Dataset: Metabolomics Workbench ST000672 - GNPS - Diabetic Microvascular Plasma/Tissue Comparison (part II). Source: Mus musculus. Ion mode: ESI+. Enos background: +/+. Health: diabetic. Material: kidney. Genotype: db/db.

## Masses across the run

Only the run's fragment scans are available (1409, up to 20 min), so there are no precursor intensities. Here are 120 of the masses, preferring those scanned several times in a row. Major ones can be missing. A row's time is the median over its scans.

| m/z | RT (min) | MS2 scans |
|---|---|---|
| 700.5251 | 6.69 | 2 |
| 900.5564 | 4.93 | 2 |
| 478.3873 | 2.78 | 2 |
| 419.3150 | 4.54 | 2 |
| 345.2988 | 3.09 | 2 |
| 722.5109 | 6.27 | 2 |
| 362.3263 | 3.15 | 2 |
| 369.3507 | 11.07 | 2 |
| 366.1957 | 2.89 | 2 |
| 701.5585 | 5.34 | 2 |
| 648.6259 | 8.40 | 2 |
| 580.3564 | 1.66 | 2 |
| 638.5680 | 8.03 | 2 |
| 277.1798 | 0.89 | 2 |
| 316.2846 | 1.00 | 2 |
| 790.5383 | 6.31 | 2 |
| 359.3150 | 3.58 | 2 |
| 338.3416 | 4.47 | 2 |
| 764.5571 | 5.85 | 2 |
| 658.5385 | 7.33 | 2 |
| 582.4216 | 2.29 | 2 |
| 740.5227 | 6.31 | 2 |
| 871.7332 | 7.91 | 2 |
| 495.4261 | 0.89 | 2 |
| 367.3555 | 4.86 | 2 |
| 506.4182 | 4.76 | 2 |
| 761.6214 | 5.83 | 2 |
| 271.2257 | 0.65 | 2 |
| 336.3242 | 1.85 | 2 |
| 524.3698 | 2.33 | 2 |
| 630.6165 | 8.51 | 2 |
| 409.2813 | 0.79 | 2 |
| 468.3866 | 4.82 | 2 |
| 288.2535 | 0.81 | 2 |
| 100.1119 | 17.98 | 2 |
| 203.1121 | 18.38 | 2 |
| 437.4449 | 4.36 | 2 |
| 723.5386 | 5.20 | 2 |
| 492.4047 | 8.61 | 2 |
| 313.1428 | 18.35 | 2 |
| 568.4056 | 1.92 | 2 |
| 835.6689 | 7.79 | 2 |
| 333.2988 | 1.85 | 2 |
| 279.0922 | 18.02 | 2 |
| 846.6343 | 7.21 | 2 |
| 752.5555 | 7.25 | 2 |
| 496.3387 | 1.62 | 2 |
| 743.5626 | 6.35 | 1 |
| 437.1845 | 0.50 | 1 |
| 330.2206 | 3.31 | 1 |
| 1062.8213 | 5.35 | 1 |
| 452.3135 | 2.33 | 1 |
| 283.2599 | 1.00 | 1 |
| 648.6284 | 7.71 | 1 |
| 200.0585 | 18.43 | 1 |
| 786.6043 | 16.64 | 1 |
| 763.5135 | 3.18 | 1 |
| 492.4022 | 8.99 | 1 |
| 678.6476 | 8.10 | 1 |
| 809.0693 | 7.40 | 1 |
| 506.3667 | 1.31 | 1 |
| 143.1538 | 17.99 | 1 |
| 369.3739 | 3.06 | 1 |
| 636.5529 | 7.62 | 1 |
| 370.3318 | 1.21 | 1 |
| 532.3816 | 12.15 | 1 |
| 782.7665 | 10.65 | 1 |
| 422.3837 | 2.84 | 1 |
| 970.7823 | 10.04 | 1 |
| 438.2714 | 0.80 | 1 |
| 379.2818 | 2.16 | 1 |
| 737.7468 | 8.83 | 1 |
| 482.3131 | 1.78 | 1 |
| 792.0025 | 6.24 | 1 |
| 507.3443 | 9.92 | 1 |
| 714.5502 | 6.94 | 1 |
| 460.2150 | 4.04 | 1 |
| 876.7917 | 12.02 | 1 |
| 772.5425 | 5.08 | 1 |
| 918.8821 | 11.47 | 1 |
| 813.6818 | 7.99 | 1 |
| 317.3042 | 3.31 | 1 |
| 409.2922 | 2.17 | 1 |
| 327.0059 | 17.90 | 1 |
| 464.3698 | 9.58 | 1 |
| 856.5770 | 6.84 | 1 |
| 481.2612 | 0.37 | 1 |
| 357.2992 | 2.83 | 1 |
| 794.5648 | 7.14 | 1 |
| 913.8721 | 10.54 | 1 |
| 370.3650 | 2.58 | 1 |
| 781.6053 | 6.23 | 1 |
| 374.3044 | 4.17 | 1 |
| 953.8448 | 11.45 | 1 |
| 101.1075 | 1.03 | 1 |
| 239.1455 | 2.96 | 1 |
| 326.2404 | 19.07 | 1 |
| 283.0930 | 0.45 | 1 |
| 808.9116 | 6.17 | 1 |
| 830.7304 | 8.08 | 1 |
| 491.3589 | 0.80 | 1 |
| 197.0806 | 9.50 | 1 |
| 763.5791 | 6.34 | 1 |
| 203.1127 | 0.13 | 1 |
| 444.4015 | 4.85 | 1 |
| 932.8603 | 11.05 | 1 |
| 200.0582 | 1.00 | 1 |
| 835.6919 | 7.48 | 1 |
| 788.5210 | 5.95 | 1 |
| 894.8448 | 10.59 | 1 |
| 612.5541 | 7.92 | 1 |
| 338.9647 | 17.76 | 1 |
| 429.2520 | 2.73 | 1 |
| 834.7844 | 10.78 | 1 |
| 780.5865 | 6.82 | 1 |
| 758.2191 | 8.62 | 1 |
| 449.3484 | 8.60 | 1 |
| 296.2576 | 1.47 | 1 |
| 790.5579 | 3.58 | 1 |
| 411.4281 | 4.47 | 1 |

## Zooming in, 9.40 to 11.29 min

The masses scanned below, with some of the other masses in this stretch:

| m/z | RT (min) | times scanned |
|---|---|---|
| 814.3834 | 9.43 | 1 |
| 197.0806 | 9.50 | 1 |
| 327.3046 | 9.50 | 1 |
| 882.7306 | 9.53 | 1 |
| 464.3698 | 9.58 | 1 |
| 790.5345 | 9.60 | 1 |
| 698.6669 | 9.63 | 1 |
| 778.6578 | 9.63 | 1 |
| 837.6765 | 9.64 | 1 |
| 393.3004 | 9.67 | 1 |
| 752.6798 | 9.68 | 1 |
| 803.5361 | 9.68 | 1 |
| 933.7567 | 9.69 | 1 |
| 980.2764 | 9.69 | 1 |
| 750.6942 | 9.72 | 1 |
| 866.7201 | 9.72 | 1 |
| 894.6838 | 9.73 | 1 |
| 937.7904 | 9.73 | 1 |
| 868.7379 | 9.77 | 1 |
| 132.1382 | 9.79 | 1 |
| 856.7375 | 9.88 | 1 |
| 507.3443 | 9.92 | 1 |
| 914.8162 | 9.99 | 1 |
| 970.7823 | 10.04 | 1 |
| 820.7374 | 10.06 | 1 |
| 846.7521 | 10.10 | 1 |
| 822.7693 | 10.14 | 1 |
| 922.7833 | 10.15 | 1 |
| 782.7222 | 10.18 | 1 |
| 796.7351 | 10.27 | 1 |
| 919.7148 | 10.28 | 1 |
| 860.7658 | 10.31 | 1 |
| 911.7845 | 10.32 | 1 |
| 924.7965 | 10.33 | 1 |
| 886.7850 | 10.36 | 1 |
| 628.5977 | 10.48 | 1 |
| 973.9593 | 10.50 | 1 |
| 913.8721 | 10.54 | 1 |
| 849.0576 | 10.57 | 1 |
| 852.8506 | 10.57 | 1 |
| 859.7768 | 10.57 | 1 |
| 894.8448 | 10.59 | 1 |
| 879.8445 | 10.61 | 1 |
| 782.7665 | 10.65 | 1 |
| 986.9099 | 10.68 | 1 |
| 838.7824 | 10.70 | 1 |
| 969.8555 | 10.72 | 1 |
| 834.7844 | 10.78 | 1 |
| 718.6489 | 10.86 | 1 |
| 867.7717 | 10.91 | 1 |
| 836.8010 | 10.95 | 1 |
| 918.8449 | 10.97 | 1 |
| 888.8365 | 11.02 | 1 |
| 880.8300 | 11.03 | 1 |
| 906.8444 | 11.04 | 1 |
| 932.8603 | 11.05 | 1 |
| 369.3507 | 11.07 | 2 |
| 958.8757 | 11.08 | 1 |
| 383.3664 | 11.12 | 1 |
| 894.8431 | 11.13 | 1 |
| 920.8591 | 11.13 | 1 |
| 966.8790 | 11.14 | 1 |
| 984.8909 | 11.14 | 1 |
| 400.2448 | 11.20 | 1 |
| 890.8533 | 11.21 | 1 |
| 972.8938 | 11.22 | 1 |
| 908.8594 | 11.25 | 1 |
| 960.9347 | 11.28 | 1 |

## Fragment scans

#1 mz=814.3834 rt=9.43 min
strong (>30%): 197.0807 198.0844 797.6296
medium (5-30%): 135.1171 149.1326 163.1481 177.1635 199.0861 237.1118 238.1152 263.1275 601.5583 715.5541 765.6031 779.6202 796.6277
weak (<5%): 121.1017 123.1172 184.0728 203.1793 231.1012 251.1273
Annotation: Low-mass fragments fit 163.1481 C12H19+, 149.1326 C11H17+, 135.1171 C10H15+.

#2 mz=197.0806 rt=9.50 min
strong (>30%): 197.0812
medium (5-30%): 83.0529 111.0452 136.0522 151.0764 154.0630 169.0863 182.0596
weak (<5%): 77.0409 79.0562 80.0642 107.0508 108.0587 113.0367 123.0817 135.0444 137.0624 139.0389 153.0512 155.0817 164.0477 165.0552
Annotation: C10H13O4+; most likely C10H12O4 as [M+H]+. No structure assigned. This scan alone may not settle the call.
Candidates for C10H12O4 [M+H]+, with the chance of each:
2,6-dimethoxy-3,5-dimethylcyclohexa-2,5-diene-1,4-dione, COC1=C(C)C(=O)C(C)=C(OC)C1=O (6%)
4,5-dimethoxy-3,6-dimethylcyclohexa-3,5-diene-1,2-dione, COC1=C(C)C(=O)C(=O)C(C)=C1OC (4%)
none of these (90%)
Peaks:
135.0444: C8H7O2+
136.0522: C8H8O2+•
139.0389: C7H7O3+
151.0764: C9H11O2+
154.0630: C8H10O3+•
164.0477: C9H8O3+•
165.0552: C9H9O3+
169.0863: C9H13O3+
197.0812: precursor

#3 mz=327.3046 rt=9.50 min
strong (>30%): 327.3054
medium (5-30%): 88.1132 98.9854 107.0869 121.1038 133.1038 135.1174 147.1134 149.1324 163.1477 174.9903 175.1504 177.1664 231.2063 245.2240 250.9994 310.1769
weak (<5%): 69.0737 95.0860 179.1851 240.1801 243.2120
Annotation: Low-mass fragments fit 163.1477 C12H19+, 149.1324 C11H17+, 135.1174 C10H15+, 95.0860 C7H11+.

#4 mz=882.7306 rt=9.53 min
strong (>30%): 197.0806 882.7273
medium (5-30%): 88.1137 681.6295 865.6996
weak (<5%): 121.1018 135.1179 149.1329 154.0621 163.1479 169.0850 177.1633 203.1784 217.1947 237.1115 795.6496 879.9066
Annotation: C59H96NO4+; most likely C59H92O4 as [M+NH4]+. No structure assigned.
Candidates for C59H92O4 [M+NH4]+, with the chance of each:
Ubiquinol, COc1c(O)c(C)c(CC=C(C)CCC=C(C)CCC=C(C)CCC=C(C)CCC=C(C)CCC=C(C)CCC=C(C)CCC=C(C)CCC=C(C)CCC=C(C)C)c(O)c1OC (45%)
COc1c(O)c(C)c2c(c1OC)OC(C)(CCC=C(C)CCC=C(C)CCC=C(C)CCC=C(C)CCC=C(C)CCC=C(C)CCC=C(C)CCC=C(C)CCC=C(C)C)CC2 (12%)
none of these (43%)
Peaks:
197.0806: C10H13O4+
681.6295: C50H81+
795.6496: C54H85NO3+•
882.7273: precursor

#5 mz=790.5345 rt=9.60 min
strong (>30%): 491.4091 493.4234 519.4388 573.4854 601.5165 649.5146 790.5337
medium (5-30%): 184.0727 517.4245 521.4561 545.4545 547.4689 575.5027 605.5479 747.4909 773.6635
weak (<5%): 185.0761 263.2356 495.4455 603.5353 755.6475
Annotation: The ion is C45H77NO8P+. Likely class: Glycerophospholipids.
Peaks:
184.0727: C5H15NO4P+
491.4091: C31H55O4+
493.4234: C31H57O4+
517.4245: C33H57O4+
519.4388: C33H59O4+
521.4561: C33H61O4+
545.4545: C35H61O4+
547.4689: C35H63O4+
573.4854: C37H65O4+
575.5027: C37H67O4+
601.5165: C39H69O4+
605.5479: C39H73O4+
747.4909: C43H72O8P+
790.5337: precursor

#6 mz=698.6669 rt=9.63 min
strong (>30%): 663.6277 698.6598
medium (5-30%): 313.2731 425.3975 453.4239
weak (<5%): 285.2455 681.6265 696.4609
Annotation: diacylglycerol; DG 16:0_24:0; C43H84O5; [M+NH4]+.
Peaks:
313.2731: C19H37O3+
425.3975: C27H53O3+
663.6277: C43H83O4+
698.6598: precursor

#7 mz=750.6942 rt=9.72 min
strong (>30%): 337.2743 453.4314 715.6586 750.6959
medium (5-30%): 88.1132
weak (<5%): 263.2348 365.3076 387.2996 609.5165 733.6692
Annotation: DG 18:2_26:0, C47H88O5, [M+NH4]+; diacylglycerol by its class-specific fragments.
Peaks:
88.1132: C5H14N+
337.2743: C21H37O3+
453.4314: C29H57O3+
715.6586: C47H87O4+
733.6692: C47H89O5+
750.6959: precursor

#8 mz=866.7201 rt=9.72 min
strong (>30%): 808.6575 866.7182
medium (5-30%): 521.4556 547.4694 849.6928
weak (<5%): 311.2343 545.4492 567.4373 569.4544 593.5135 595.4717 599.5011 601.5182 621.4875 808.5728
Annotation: C55H96NO6+; most likely C55H92O6 as [M+NH4]+. No structure assigned. Likely class: Glycerolipids. This scan alone may not settle the call.
Peaks:
521.4556: C33H61O4+
547.4694: C35H63O4+
569.4544: C37H61O4+
595.4717: C39H63O4+
601.5182: C39H69O4+
621.4875: C41H65O4+
808.6575: C52H88O6+•
849.6928: C55H93O6+
866.7182: precursor

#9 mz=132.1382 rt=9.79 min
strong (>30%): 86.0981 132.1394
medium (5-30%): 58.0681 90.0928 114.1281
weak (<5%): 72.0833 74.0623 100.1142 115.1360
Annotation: The ion is C7H18NO+. This scan alone may not settle the call. Much of the strong signal is not assigned to this ion.

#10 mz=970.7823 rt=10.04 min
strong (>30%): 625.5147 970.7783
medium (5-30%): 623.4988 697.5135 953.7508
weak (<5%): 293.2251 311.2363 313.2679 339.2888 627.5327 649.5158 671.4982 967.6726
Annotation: The ion is C63H104NO6+. This scan alone may not settle the call.

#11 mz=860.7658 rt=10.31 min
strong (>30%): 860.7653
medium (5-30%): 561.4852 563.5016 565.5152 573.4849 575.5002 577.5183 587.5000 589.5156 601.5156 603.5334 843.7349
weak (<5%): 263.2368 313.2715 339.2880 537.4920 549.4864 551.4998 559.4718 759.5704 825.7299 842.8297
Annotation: The ion is C54H102NO6+. Likely class: Glycerolipids.
Peaks:
339.2880: C21H39O3+
549.4864: C35H65O4+
559.4718: C36H63O4+
561.4852: C36H65O4+
563.5016: C36H67O4+
565.5152: C36H69O4+
573.4849: C37H65O4+
575.5002: C37H67O4+
577.5183: C37H69O4+
587.5000: C38H67O4+
589.5156: C38H69O4+
601.5156: C39H69O4+
603.5334: C39H71O4+
825.7299: C54H97O5+
860.7653: precursor

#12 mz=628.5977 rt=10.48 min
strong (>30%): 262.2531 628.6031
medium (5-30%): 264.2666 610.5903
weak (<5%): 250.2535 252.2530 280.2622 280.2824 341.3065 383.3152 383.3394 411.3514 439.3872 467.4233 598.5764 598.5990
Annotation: C42H78NO2+; most likely C42H79NO3 as [M+H-H2O]+. No structure assigned.
Peaks:
250.2535: C17H32N+
262.2531: C18H32N+
280.2622: C18H34NO+
610.5903: C42H76NO+
628.6031: precursor

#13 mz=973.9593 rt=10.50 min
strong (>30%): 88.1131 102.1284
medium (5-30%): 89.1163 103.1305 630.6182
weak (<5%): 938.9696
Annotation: Low-mass fragments fit 102.1284 C6H16N+, 88.1131 C5H14N+.

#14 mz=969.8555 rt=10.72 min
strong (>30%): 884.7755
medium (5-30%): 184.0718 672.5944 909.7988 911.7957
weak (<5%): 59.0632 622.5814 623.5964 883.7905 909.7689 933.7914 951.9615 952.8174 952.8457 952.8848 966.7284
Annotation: The ion is C61H113N2O6+. Another ion of the same compound would help confirm this.
Peaks:
672.5944: C43H78NO4+
884.7755: C56H102NO6+
909.7988: C58H105N2O5+

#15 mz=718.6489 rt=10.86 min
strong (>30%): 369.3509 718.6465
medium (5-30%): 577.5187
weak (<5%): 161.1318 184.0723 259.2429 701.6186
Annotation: Level 3: CE 22:4 | C49H80O2 | [M+NH4]+. Double-bond position and branching are not determined.
Peaks:
369.3509: C27H45+
718.6465: precursor

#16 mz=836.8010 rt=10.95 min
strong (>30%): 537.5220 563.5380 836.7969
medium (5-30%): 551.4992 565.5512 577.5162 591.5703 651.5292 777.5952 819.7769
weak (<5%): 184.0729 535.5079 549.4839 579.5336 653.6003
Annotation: Tentative: TG O-50:1 (C53H102O5, [M+NH4]+). Sum composition; the individual chains are not resolved.
Peaks:
535.5079: C35H67O3+
537.5220: C35H69O3+
563.5380: C37H71O3+
836.7969: precursor

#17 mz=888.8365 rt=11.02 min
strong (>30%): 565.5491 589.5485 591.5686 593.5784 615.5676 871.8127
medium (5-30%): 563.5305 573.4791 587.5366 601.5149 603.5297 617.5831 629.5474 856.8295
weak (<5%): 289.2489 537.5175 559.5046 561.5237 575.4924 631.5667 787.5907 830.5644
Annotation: Best ion formula, uncertain: C57H110NO5+.
Peaks:
561.5237: C37H69O3+
587.5366: C39H71O3+
591.5686: C39H75O3+
615.5676: C41H75O3+
617.5831: C41H77O3+
631.5667: C41H75O4+
871.8127: C57H107O5+

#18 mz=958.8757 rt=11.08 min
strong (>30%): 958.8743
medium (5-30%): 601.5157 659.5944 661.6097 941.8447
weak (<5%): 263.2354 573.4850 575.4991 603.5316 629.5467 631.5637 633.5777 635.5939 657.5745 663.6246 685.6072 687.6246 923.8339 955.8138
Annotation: The ion is C61H116NO6+. Likely class: Glycerolipids.
Peaks:
573.4850: C37H65O4+
601.5157: C39H69O4+
603.5316: C39H71O4+
629.5467: C41H73O4+
631.5637: C41H75O4+
635.5939: C41H79O4+
659.5944: C43H79O4+
661.6097: C43H81O4+
687.6246: C45H83O4+
958.8743: precursor

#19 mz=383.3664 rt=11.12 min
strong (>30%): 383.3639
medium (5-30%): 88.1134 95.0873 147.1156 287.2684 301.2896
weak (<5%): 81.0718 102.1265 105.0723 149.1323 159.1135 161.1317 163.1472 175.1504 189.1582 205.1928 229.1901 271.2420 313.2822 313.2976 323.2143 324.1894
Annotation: Low-mass fragments fit 149.1323 C11H17+.

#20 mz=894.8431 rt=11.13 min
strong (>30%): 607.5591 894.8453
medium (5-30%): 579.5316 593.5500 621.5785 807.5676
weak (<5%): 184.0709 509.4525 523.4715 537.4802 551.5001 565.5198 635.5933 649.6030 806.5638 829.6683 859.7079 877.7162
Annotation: Lipid: TG 53:0 (C56H108O6, [M+NH4]+).
Peaks:
551.5001: C35H67O4+
579.5316: C37H71O4+
593.5500: C38H73O4+
621.5785: C40H77O4+
635.5933: C41H79O4+
894.8453: precursor

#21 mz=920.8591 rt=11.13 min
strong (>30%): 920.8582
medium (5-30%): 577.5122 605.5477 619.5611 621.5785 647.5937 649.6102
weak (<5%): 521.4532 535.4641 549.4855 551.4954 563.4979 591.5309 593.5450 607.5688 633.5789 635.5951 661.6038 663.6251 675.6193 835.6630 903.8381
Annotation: triacylglycerol; TG 55:1; C58H110O6; [M+NH4]+. Sum composition; the individual chains are not resolved.
Peaks:
521.4532: C33H61O4+
549.4855: C35H65O4+
591.5309: C38H71O4+
605.5477: C39H73O4+
607.5688: C39H75O4+
621.5785: C40H77O4+
633.5789: C41H77O4+
635.5951: C41H79O4+
647.5937: C42H79O4+
649.6102: C42H81O4+
661.6038: C42H79NO4+•
663.6251: C43H83O4+
675.6193: C43H81NO4+•
903.8381: C58H111O6+
920.8582: precursor

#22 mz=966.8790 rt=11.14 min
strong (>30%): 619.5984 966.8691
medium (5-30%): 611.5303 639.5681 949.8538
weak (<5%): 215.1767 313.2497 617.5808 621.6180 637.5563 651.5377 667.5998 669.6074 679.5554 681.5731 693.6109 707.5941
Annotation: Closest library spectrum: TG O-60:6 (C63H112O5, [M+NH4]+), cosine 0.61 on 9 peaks; too weak to name it. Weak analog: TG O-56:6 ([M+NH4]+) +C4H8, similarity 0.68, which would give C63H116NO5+. Losses from the precursor: NH3 to 949.8538.

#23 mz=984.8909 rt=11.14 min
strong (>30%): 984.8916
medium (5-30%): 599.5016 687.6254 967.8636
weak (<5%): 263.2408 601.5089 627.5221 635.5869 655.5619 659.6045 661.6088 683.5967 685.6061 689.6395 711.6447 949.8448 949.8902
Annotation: [M+NH4]+ of TG 60:4, C63H114O6 (rule-based lipid annotation).
Peaks:
599.5016: C39H67O4+
661.6088: C43H81O4+
683.5967: C45H79O4+
687.6254: C45H83O4+
967.8636: C63H115O6+
984.8916: precursor

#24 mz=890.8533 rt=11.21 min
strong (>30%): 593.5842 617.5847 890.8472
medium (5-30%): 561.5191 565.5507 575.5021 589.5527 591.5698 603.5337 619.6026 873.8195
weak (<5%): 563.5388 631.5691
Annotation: Best ion formula, uncertain: C57H112NO5+.
Peaks:
589.5527: C39H73O3+
591.5698: C39H75O3+
593.5842: C39H77O3+
617.5847: C41H77O3+
619.6026: C41H79O3+
890.8472: precursor

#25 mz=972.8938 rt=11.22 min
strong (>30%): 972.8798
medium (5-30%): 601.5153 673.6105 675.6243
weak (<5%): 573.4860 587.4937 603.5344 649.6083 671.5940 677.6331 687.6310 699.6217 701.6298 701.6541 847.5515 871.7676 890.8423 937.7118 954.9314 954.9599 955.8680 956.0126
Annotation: Level 3: TG 59:3 | C62H114O6 | [M+NH4]+.
Peaks:
573.4860: C37H65O4+
601.5153: C39H69O4+
603.5344: C39H71O4+
671.5940: C44H79O4+
673.6105: C44H81O4+
675.6243: C44H83O4+
687.6310: C45H83O4+
955.8680: C62H115O6+

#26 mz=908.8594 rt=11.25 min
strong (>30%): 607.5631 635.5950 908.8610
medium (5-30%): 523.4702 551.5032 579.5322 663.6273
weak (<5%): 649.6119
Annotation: Lipid: TG 54:0 (C57H110O6, [M+NH4]+).
Peaks:
523.4702: C33H63O4+
551.5032: C35H67O4+
579.5322: C37H71O4+
607.5631: C39H75O4+
635.5950: C41H79O4+
663.6273: C43H83O4+
908.8610: precursor

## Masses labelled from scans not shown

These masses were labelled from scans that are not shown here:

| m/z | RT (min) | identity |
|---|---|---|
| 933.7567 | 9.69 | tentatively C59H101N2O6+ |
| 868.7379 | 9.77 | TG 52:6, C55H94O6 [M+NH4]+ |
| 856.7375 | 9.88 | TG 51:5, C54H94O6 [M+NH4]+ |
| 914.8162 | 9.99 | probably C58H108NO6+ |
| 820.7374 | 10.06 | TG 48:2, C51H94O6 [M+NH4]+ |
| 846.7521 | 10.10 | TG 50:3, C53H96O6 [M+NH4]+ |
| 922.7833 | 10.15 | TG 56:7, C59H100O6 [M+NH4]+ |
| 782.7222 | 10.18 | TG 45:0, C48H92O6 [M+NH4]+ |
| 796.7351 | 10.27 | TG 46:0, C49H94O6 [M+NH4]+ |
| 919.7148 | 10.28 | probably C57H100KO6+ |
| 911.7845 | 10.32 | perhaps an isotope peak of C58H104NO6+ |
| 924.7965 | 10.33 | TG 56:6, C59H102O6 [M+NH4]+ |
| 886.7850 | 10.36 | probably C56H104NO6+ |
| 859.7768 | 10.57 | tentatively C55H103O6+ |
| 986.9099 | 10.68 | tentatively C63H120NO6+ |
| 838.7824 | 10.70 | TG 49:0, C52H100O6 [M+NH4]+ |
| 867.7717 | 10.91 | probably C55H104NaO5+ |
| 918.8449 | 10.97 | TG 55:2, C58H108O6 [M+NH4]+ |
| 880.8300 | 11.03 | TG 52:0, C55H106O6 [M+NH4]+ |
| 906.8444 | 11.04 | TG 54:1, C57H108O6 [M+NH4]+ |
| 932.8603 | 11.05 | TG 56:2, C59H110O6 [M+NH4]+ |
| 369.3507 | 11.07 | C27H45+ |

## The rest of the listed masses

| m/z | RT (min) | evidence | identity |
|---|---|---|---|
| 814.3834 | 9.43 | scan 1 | unknown |
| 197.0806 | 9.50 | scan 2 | probably C10H12O4 [M+H]+ |
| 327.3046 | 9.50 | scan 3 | unknown |
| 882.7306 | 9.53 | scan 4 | probably C59H92O4 [M+NH4]+ |
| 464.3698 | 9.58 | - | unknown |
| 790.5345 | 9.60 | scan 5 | C45H77NO8P+ |
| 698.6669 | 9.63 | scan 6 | DG 16:0_24:0, C43H84O5 [M+NH4]+ |
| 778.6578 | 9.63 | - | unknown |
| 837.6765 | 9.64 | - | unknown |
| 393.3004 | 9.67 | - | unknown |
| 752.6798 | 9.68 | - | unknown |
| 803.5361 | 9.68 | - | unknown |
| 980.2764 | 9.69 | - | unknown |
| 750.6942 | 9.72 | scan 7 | DG 18:2_26:0, C47H88O5 [M+NH4]+ |
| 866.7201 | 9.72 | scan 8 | probably C55H92O6 [M+NH4]+ |
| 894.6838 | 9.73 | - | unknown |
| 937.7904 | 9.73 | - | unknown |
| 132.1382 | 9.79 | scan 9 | probably C7H18NO+ (the spectrum may be mixed) |
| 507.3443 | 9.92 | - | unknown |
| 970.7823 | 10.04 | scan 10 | probably C63H104NO6+ |
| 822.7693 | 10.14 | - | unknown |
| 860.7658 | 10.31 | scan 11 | C54H102NO6+ |
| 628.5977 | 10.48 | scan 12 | probably C42H79NO3 [M+H-H2O]+ |
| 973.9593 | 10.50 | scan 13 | unknown |
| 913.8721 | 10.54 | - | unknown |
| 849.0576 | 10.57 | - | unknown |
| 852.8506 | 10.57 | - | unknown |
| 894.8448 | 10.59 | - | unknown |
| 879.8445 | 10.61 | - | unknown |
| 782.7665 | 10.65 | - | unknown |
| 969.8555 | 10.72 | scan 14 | probably C61H113N2O6+ |
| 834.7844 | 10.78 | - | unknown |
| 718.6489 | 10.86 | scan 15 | CE 22:4, C49H80O2 [M+NH4]+ |
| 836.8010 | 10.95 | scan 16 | tentatively TG O-50:1 or an isomer, C53H102O5 [M+NH4]+ |
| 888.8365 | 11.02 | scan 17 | tentatively C57H110NO5+ |
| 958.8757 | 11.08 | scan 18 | C61H116NO6+ |
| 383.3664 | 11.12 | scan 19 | unknown |
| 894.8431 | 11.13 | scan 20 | TG 53:0, C56H108O6 [M+NH4]+ |
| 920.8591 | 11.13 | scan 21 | TG 55:1, C58H110O6 [M+NH4]+ |
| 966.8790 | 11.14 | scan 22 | unknown |
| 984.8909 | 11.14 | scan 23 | TG 60:4, C63H114O6 [M+NH4]+ |
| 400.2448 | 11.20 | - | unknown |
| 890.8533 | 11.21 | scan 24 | tentatively C57H112NO5+ |
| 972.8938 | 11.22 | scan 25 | TG 59:3, C62H114O6 [M+NH4]+ |
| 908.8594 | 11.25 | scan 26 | TG 54:0, C57H110O6 [M+NH4]+ |
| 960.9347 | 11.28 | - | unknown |